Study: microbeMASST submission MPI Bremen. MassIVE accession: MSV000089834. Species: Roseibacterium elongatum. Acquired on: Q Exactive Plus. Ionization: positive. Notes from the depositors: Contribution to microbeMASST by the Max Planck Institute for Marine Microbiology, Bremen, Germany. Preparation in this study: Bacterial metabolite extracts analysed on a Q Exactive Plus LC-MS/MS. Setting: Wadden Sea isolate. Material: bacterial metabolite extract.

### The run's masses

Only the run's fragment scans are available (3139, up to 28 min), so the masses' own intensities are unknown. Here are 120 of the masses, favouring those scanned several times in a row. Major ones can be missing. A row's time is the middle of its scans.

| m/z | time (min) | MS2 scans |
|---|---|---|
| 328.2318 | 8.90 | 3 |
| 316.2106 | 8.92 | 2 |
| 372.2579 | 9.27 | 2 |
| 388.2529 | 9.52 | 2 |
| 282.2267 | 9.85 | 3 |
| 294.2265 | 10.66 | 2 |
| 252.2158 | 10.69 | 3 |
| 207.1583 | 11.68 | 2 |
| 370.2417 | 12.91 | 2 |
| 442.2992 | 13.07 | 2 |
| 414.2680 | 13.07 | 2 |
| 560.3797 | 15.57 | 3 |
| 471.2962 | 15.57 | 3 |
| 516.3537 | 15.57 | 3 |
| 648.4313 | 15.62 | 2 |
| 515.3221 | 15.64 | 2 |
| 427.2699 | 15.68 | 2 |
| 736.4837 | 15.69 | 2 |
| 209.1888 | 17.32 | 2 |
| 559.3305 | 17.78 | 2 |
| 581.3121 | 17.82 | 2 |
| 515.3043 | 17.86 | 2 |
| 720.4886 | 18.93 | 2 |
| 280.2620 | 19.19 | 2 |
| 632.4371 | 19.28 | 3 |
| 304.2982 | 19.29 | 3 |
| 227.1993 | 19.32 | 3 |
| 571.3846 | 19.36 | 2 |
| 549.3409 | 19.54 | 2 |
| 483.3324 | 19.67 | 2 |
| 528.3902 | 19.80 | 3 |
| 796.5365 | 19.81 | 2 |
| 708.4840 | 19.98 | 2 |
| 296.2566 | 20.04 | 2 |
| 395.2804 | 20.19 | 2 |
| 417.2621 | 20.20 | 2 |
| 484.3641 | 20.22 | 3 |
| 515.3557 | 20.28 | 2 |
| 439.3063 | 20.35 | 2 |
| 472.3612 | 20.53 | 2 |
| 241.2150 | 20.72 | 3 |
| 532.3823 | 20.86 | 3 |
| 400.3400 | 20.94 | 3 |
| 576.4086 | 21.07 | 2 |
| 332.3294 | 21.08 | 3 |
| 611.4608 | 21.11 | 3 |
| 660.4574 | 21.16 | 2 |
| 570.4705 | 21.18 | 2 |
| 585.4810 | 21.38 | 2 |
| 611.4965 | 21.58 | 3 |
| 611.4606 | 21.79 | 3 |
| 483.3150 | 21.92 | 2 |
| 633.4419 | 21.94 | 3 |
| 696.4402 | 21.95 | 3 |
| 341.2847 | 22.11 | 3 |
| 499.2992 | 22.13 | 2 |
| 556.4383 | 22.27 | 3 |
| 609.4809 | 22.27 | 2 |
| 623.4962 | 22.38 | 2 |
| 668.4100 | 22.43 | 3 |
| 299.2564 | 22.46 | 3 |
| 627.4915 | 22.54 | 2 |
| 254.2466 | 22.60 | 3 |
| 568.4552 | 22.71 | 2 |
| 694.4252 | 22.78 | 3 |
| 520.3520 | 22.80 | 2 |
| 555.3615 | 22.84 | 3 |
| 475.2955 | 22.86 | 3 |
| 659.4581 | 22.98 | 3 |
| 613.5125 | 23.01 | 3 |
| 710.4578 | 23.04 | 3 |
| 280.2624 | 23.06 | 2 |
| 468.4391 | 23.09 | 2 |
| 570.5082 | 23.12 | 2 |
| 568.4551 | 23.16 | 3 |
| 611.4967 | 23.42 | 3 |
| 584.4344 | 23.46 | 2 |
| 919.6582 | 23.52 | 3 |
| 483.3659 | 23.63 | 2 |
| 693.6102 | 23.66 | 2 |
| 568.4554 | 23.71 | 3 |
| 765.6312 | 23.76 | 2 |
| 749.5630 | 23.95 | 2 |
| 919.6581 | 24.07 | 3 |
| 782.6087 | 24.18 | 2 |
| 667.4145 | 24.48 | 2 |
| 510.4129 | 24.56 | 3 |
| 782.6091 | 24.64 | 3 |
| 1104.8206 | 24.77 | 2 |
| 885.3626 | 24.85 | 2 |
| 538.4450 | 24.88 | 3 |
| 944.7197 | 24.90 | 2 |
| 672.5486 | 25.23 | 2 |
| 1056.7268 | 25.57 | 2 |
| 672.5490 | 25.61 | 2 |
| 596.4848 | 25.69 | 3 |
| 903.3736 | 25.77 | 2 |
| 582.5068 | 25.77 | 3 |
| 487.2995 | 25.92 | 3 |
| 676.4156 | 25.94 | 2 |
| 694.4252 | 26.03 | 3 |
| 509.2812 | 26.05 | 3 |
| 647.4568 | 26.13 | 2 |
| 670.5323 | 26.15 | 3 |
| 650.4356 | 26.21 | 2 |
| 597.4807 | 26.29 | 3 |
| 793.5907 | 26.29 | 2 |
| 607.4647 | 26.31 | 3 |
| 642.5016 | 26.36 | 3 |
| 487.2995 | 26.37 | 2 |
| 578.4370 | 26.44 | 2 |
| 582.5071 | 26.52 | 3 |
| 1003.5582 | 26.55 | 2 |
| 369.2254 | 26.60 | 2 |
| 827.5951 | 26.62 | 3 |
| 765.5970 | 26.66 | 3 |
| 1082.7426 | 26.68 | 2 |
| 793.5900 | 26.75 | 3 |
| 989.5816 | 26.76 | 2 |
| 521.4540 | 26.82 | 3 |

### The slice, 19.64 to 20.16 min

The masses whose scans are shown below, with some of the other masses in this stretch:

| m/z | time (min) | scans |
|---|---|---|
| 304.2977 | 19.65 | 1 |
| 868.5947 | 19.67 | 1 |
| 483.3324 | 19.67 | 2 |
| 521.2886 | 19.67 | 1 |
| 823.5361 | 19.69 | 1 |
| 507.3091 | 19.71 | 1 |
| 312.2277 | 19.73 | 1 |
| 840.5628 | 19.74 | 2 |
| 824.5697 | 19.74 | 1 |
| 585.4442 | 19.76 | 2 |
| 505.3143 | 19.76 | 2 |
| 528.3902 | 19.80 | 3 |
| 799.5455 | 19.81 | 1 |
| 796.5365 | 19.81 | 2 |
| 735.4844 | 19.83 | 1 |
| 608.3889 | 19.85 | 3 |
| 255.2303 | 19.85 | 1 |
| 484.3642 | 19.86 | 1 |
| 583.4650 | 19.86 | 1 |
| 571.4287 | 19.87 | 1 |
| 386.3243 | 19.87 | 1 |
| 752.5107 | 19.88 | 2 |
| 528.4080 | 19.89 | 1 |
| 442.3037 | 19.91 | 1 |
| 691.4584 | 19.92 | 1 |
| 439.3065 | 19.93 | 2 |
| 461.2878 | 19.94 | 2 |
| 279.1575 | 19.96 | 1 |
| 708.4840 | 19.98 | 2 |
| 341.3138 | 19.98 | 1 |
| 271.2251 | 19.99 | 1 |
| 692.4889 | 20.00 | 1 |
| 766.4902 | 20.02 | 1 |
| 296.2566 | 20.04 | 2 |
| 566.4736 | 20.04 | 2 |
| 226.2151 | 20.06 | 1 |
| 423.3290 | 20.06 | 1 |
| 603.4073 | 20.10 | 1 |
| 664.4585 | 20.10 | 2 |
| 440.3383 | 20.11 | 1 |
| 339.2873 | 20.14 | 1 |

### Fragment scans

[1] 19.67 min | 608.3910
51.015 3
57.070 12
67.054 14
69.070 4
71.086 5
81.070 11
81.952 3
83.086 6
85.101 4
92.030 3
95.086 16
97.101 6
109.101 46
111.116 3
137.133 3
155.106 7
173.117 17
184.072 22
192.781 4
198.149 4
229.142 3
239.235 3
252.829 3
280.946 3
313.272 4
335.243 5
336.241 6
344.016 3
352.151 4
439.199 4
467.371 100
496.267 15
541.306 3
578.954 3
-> Assigned ions: 496.267 C22H43NO9P+, 467.371 C28H51O5+, 184.072 C5H15NO4P+, 173.117 C9H17O3+, 109.101 C8H13+, 95.086 C7H11+. The ion is C30H59NO9P+. Class: Glycerophospholipids.

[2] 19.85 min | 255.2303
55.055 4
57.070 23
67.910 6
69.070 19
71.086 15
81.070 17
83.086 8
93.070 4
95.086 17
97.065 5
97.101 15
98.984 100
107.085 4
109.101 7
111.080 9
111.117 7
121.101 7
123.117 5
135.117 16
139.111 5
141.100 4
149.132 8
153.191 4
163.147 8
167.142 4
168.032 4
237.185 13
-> Assigned product ions: 81.070 C6H9+, 69.070 C5H9+, 57.070 C4H9+. The ion is C16H31O2+.

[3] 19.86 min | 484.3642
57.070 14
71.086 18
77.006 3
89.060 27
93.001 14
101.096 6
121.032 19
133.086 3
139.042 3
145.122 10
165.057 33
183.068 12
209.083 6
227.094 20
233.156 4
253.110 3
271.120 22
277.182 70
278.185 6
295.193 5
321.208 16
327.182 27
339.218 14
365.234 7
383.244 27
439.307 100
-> Small ions: 101.096 C6H13O+, 89.060 C4H9O2+, 71.086 C5H11+, 57.070 C4H9+. Formula: undetermined. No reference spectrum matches.

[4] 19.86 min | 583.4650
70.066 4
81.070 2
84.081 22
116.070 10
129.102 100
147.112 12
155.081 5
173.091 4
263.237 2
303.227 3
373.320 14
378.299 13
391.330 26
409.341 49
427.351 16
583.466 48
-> Fragments: 427.351 C24H47N2O4+, 409.341 C24H45N2O3+, 391.330 C24H43N2O2+, 378.299 C23H40NO3+, 129.102 C6H13N2O+, 84.081 C5H10N+. Best ion formula, uncertain: C33H63N2O6+.

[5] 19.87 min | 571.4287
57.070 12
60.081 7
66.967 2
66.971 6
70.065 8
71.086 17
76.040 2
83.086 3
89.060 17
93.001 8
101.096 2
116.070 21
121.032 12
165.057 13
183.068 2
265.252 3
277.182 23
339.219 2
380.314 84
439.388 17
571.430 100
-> Precursor loses C5H8O4 to 439.388. Best ion formula, uncertain: C34H60NaO5+. This ion alone may not settle the call.

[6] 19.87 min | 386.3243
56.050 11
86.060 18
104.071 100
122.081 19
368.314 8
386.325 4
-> Fragment formulas: 122.081 C4H12NO3+, 104.071 C4H10NO2+. The ion is C22H44NO4+.

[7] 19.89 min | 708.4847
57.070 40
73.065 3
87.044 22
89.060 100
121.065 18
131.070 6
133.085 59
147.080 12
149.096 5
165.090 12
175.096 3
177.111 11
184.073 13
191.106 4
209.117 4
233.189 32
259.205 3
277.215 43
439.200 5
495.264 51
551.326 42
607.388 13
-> Assigned ions: 277.215 C18H29O2+, 233.189 C16H25O+, 133.085 C6H13O3+, 89.060 C4H9O2+, 87.044 C4H7O2+, 57.070 C4H9+. [M+NH4]+ of C36H66O12; best candidate, uncertain: Octoxynol-11, CC(C)(C)CC(C)(C)c1ccc(OCCOCCOCCOCCOCCOCCOCCOCCOCCOCCOCCO)cc1.
Chance of each structure for C36H66O12 [M+NH4]+: Octoxynol-11, CC(C)(C)CC(C)(C)c1ccc(OCCOCCOCCOCCOCCOCCOCCOCCOCCOCCOCCO)cc1 (54%); CCCCCCCCc1ccc(OCCOCCOCCOCCOCCOCCOCCOCCOCCOCCOCCO)cc1 (8%); not listed (38%)

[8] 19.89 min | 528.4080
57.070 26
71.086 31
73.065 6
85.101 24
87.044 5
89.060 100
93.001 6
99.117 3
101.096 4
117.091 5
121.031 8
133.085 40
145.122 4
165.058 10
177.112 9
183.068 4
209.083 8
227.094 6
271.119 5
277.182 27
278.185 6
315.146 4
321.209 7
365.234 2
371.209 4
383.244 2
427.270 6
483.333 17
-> Fragments: 133.085 C6H13O3+, 89.060 C4H9O2+. Tentatively CCCCCCCCCCOCCOCCOCCOCCOCCOCCOCCOCCO or a related isomer (C26H54O9, [M+NH4]+).

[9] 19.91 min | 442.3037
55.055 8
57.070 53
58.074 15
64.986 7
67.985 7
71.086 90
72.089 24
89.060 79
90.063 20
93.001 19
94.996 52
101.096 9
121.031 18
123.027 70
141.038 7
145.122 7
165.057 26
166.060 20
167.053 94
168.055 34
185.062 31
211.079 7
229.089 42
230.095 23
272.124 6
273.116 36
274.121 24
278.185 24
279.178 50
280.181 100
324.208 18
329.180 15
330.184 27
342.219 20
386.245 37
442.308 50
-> Small ions: 101.096 C6H13O+, 89.060 C4H9O2+, 71.086 C5H11+, 57.070 C4H9+, 55.055 C4H7+. Formula: undetermined. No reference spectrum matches.

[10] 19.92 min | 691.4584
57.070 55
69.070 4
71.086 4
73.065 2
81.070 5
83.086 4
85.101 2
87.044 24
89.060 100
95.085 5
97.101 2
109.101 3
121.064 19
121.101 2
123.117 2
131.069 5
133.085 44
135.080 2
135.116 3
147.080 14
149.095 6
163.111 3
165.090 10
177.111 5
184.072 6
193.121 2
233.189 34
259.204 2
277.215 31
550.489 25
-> Appears at about the same time as scan 7, and together they fit one molecule, C36H66O12, as [M+NH4]+ there and [M+H]+ here. Fragments: 233.189 C16H25O+, 133.085 C6H13O3+, 89.060 C4H9O2+, 57.070 C4H9+. [M+H]+ of C36H66O12; best candidate, uncertain: Octoxynol-11, CC(C)(C)CC(C)(C)c1ccc(OCCOCCOCCOCCOCCOCCOCCOCCOCCOCCOCCO)cc1. Class: Benzene and substituted derivatives.
Chance of each structure for C36H66O12 [M+H]+: Octoxynol-11, CC(C)(C)CC(C)(C)c1ccc(OCCOCCOCCOCCOCCOCCOCCOCCOCCOCCOCCO)cc1 (52%); CCCCCCCCc1ccc(OCCOCCOCCOCCOCCOCCOCCOCCOCCOCCOCCO)cc1 (5%); not listed (43%)

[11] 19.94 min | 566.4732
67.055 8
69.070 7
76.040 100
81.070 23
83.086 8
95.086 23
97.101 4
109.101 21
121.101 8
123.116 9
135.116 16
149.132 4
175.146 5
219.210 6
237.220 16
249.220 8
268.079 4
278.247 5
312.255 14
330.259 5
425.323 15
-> Assigned ions: 95.086 C7H11+, 81.070 C6H9+, 76.040 C2H6NO2+. Likely formula C34H63NO5 ([M+H]+, ion C34H64NO5+).
Chance of each structure for C34H63NO5 [M+H]+: CC(C)CCCCCCCC=CCCC(=O)OC(CCCCCCCCCCCC(C)C)CC(=O)NCC(=O)O (21%); CCCCCC=CCCCCCCCC(=O)OC(CCCCCCCC)CCCCCCCC(=O)NCC(=O)O (7%); 2-[8-[(Z)-hexadec-9-enoyl]oxyhexadecanoylamino]acetic acid, CCCCCCC=CCCCCCCCC(=O)OC(CCCCCCCC)CCCCCCC(=O)NCC(=O)O (3%); not listed (69%)

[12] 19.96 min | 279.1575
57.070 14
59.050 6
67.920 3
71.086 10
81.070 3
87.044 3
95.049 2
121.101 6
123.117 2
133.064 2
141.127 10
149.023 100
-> Peaks explained: 149.023 C8H5O3+, 141.127 C9H17O+, 121.101 C9H13+, 71.086 C5H11+, 59.050 C3H7O+, 57.070 C4H9+. Likely formula C16H22O4 ([M+H]+, ion C16H23O4+). Class: Benzene and substituted derivatives.
Chance of each structure for C16H22O4 [M+H]+: 2-O-pentan-2-yl 1-O-propyl benzene-1,2-dicarboxylate, CCCOC(=O)c1ccccc1C(=O)OC(C)CCC (5%); Dibutyl phthalate, CCCCOC(=O)c1ccccc1C(=O)OCCCC (4%); Diisobutyl phthalate, CC(C)COC(=O)c1ccccc1C(=O)OCC(C)C (3%); not listed (88%)

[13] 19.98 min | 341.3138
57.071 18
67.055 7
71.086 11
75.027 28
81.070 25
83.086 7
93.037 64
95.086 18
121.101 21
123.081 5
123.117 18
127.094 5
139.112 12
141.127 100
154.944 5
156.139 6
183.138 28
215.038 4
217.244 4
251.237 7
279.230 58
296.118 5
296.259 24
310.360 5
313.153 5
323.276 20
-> Small ions: 139.112 C9H15O+, 121.101 C9H13+, 95.086 C7H11+, 81.070 C6H9+, 71.086 C5H11+. Formula: undetermined. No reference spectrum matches.

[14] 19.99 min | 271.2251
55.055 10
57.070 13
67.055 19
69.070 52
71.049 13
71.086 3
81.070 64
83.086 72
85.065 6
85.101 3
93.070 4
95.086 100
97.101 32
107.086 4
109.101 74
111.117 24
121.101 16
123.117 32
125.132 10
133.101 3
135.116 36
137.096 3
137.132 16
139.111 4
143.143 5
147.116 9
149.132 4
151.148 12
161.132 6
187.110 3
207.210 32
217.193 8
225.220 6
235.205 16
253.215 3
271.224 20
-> Fragments: 109.101 C8H13+, 95.086 C7H11+, 83.086 C6H11+. The ion is C16H31O3+.

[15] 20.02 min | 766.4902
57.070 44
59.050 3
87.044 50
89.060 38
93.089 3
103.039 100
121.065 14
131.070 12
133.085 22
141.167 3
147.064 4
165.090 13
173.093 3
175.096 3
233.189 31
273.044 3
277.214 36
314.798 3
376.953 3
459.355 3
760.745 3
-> Fragments: 233.189 C16H25O+, 133.085 C6H13O3+, 103.039 C4H7O3+, 89.060 C4H9O2+, 87.044 C4H7O2+, 57.070 C4H9+. Likely formula C38H68O14 ([M+NH4]+, ion C38H72NO14+).
Chance of each structure for C38H68O14 [M+NH4]+: CCCCCCCCc1ccc(OCCOCCOCCOCCOCCOCCOCCOCCOCCOCCOCCOCC(=O)O)cc1 (16%); CC(C)(C)CC(C)(C)c1ccc(OCCOCCOCCOCCOCCOCCOCCOCCOCCOCCOCCOCC(=O)O)cc1 (in silico) (16%); not listed (68%)

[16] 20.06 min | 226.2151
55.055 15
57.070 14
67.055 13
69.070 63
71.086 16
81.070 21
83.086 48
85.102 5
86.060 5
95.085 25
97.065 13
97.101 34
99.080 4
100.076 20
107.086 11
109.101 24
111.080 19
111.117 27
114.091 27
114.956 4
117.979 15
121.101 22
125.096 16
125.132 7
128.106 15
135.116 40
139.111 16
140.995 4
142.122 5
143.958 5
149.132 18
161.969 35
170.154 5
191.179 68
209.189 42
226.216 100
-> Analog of FA 18:1 amide; mass difference -56.0626, -C4H8. Ion C14H28NO+, neutral C14H27NO. Likely change: C4H8 fewer (shorter chain). Treat the relationship as a lead only.

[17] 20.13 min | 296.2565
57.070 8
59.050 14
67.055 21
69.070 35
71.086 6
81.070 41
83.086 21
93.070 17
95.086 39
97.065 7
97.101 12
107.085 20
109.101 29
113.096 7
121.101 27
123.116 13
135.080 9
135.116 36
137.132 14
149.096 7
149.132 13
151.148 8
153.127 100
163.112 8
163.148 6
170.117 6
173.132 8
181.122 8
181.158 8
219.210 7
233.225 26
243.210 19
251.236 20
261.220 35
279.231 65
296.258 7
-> Fragment formulas: 279.231 C18H31O2+, 261.220 C18H29O+, 153.127 C10H17O+, 135.116 C10H15+, 95.086 C7H11+, 81.070 C6H9+. The ion is C18H34NO2+.

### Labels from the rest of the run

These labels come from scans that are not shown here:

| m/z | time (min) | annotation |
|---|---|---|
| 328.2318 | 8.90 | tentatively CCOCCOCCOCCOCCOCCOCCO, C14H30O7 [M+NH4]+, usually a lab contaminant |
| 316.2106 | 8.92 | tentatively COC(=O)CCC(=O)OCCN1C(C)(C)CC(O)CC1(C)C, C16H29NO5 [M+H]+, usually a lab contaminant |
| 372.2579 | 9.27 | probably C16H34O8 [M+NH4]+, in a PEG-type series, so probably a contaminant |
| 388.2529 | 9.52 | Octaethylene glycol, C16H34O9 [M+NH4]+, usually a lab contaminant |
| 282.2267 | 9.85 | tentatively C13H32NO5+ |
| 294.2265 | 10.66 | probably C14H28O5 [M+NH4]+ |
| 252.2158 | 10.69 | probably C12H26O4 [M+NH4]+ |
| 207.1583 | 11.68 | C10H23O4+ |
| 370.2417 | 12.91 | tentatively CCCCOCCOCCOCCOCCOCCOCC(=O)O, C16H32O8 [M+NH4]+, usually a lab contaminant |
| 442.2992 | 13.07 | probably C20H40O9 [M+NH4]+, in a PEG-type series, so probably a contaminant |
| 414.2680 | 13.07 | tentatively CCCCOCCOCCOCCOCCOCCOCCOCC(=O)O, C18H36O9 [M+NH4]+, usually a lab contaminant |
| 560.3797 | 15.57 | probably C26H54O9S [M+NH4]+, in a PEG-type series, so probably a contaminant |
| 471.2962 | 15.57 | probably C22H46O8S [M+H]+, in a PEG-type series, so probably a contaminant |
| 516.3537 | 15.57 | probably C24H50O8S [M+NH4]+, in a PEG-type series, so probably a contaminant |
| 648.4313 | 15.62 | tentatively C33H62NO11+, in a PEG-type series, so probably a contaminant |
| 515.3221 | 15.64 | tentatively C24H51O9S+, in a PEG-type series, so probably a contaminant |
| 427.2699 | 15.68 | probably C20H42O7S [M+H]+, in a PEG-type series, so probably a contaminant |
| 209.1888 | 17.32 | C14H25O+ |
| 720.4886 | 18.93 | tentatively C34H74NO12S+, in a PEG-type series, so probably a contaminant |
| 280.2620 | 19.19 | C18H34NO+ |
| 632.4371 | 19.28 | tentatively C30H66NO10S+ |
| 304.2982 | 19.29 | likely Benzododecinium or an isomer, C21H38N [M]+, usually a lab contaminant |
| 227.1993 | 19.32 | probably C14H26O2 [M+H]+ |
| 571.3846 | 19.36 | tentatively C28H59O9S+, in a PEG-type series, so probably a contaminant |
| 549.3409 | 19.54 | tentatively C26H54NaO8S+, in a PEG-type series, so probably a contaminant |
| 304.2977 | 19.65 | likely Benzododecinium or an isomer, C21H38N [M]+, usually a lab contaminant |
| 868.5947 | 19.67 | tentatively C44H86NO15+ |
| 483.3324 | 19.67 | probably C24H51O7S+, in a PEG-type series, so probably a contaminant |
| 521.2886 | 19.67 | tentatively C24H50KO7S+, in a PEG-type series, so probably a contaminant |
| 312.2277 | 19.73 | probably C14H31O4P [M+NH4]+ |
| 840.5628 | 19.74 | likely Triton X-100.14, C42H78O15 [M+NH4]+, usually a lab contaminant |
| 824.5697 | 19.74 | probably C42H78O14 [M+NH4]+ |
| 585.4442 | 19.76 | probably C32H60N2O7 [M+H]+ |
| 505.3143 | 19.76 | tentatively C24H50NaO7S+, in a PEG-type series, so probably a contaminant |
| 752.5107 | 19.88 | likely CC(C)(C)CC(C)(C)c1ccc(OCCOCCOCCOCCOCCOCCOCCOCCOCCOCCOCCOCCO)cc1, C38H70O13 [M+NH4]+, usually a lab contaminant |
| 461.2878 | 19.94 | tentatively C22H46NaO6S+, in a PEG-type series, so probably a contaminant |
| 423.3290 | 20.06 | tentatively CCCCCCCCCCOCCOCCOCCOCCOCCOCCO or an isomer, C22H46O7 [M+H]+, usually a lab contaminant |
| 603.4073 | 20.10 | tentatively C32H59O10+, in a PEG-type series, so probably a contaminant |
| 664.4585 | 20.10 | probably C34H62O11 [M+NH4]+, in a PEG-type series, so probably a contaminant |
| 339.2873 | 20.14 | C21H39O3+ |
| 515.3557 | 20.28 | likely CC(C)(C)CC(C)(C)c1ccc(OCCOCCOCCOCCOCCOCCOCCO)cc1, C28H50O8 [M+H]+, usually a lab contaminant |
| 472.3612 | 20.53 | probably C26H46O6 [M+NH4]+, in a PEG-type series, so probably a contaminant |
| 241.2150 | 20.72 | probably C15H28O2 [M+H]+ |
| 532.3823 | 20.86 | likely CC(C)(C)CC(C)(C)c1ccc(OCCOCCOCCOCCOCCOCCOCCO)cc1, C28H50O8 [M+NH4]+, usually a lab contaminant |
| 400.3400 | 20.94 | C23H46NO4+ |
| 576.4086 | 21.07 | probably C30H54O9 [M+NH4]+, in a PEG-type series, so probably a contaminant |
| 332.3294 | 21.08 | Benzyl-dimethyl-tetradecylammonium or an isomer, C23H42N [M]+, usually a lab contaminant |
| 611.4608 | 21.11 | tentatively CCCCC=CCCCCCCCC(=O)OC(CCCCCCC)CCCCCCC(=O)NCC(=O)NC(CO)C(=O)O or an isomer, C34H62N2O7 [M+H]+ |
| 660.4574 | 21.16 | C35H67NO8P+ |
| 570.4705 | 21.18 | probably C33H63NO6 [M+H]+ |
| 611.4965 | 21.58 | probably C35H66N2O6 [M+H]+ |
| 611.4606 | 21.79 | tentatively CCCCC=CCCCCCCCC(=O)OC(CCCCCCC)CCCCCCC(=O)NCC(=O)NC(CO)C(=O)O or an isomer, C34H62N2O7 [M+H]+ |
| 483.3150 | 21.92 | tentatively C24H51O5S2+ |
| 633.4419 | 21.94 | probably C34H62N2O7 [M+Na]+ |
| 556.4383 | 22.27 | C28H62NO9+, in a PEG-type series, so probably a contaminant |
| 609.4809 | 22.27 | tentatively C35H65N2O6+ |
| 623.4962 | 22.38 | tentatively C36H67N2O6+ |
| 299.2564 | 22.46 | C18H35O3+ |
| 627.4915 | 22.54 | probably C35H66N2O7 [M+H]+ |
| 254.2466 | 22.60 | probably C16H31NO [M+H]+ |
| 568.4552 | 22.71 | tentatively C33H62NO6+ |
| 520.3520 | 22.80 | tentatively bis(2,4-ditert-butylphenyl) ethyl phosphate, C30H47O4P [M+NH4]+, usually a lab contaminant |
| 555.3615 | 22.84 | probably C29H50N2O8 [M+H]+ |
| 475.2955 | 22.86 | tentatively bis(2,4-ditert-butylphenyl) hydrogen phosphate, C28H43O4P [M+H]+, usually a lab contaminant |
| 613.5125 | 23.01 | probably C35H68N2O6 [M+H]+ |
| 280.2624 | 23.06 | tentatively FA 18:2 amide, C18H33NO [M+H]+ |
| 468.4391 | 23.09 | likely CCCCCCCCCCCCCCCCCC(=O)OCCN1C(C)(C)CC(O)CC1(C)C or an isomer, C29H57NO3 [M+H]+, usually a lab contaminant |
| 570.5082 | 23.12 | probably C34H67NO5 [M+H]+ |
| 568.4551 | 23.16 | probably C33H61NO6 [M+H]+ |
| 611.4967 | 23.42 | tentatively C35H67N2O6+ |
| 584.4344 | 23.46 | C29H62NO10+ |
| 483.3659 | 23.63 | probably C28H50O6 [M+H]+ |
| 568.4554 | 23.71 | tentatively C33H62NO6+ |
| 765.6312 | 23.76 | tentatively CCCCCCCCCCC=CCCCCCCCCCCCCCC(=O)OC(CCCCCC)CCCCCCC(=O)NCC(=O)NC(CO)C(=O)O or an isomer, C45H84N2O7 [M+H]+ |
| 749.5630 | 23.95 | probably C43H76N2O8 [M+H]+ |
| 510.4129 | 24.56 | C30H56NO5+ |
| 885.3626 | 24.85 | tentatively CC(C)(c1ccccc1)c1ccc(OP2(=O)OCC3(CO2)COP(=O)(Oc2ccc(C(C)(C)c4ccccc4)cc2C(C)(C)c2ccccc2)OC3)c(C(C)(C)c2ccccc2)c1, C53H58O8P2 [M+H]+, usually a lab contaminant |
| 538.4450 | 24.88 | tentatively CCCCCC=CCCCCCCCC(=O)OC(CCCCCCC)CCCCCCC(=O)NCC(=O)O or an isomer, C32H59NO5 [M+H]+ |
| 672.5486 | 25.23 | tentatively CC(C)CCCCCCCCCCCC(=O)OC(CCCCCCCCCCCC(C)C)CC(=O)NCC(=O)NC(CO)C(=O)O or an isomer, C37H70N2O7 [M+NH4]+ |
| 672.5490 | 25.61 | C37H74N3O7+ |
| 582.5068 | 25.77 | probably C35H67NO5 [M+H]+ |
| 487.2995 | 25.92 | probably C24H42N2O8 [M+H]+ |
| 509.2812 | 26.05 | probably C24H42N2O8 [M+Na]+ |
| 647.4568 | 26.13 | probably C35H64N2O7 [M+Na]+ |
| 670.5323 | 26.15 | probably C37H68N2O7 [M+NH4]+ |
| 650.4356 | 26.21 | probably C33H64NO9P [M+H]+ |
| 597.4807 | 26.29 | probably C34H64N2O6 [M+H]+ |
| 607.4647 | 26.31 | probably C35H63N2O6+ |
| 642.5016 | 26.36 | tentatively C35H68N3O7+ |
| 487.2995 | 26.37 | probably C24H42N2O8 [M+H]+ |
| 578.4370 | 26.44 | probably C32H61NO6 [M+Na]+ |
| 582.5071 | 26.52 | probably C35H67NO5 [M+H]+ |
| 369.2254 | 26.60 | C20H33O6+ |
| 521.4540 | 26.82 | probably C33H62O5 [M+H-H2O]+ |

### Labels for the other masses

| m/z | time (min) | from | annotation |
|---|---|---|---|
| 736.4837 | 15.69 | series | likely a PEG-type polymer or detergent, one of a series with steps of C2H4O |
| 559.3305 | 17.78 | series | likely a PEG-type polymer or detergent, one of a series with steps of C2H4O |
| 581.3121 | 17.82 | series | likely a PEG-type polymer or detergent, one of a series with steps of C2H4O |
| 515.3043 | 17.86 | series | likely a PEG-type polymer or detergent, one of a series with steps of C2H4O |
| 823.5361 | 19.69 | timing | probably [M+H]+ of the molecule that gives 840.5628 (likely Triton X-100.14), usually a lab contaminant |
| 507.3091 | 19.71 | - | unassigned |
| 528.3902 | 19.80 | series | likely a PEG-type polymer or detergent, one of a series with steps of C2H4O |
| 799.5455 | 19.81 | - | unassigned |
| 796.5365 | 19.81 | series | likely a PEG-type polymer or detergent, one of a series with steps of C2H4O |
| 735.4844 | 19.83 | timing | probably [M+H]+ of the molecule that gives 752.5107 (C38H70O13), usually a lab contaminant |
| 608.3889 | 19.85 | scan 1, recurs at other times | C30H59NO9P+ (perhaps background, or a peak's tail) |
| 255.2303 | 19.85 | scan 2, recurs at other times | C16H31O2+ (perhaps background, or a peak's tail) |
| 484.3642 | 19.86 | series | likely a PEG-type polymer or detergent, one of a series with steps of C2H4O |
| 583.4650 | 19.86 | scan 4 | tentatively C33H63N2O6+ |
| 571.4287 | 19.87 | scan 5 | tentatively C34H60NaO5+ |
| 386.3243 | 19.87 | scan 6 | C22H44NO4+ |
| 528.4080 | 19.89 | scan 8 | tentatively CCCCCCCCCCOCCOCCOCCOCCOCCOCCOCCOCCO or an isomer, C26H54O9 [M+NH4]+, usually a lab contaminant |
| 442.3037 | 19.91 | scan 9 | unassigned |
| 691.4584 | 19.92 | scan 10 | tentatively Octoxynol-11, C36H66O12 [M+H]+, usually a lab contaminant |
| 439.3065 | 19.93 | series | likely a PEG-type polymer or detergent, one of a series with steps of C2H4O |
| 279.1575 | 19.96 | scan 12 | probably C16H22O4 [M+H]+ |
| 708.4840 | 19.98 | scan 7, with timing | probably [M+NH4]+ of the molecule that gives 691.4584 (tentatively Octoxynol-11), usually a lab contaminant |
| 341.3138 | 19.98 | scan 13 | unassigned |
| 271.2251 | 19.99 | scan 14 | C16H31O3+ |
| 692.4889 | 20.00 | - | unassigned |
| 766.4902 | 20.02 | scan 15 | probably C38H68O14 [M+NH4]+, in a PEG-type series, so probably a contaminant |
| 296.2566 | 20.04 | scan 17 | C18H34NO2+ |
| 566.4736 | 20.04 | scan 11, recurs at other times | probably C34H63NO5 [M+H]+ (perhaps background, or a peak's tail) |
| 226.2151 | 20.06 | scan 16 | C14H28NO+ |
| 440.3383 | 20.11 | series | likely a PEG-type polymer or detergent, one of a series with steps of C2H4O |
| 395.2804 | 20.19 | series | likely a PEG-type polymer or detergent, one of a series with steps of C2H4O |
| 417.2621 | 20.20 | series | likely a PEG-type polymer or detergent, one of a series with steps of C2H4O |
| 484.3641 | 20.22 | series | likely a PEG-type polymer or detergent, one of a series with steps of C2H4O |
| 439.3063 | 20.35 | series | likely a PEG-type polymer or detergent, one of a series with steps of C2H4O |
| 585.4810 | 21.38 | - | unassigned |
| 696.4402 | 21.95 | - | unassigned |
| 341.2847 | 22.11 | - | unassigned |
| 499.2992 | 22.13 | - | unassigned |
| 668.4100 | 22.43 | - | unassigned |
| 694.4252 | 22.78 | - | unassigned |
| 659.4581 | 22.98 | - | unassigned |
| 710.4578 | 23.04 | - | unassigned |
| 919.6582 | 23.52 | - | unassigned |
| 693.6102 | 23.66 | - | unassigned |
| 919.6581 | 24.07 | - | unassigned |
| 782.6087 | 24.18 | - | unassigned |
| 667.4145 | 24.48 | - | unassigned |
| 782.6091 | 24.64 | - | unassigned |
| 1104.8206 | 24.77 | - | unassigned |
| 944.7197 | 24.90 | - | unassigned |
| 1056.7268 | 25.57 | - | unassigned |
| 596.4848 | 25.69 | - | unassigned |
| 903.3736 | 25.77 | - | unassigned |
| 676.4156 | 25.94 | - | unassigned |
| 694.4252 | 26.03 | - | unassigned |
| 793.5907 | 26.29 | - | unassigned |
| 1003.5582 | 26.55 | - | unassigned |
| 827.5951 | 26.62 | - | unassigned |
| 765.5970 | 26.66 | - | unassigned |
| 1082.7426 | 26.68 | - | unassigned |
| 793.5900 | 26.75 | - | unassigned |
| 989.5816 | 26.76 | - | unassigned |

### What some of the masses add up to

- At 19.74 min, 2 masses probably come from one molecule, likely Triton X-100.14 (C42H78O15), usually a lab contaminant: 840.5628 [M+NH4]+ and 823.5361 [M+H]+.
- At 19.88 min, 2 masses probably come from one molecule, likely CC(C)(C)CC(C)(C)c1ccc(OCCOCCOCCOCCOCCOCCOCCOCCOCCOCCOCCOCCO)cc1 (C38H70O13), usually a lab contaminant: 752.5107 [M+NH4]+ and 735.4844 [M+H]+.
- At 19.92 min, 2 masses probably come from one molecule, tentatively Octoxynol-11 (C36H66O12), usually a lab contaminant: 691.4584 [M+H]+ and 708.4840 [M+NH4]+.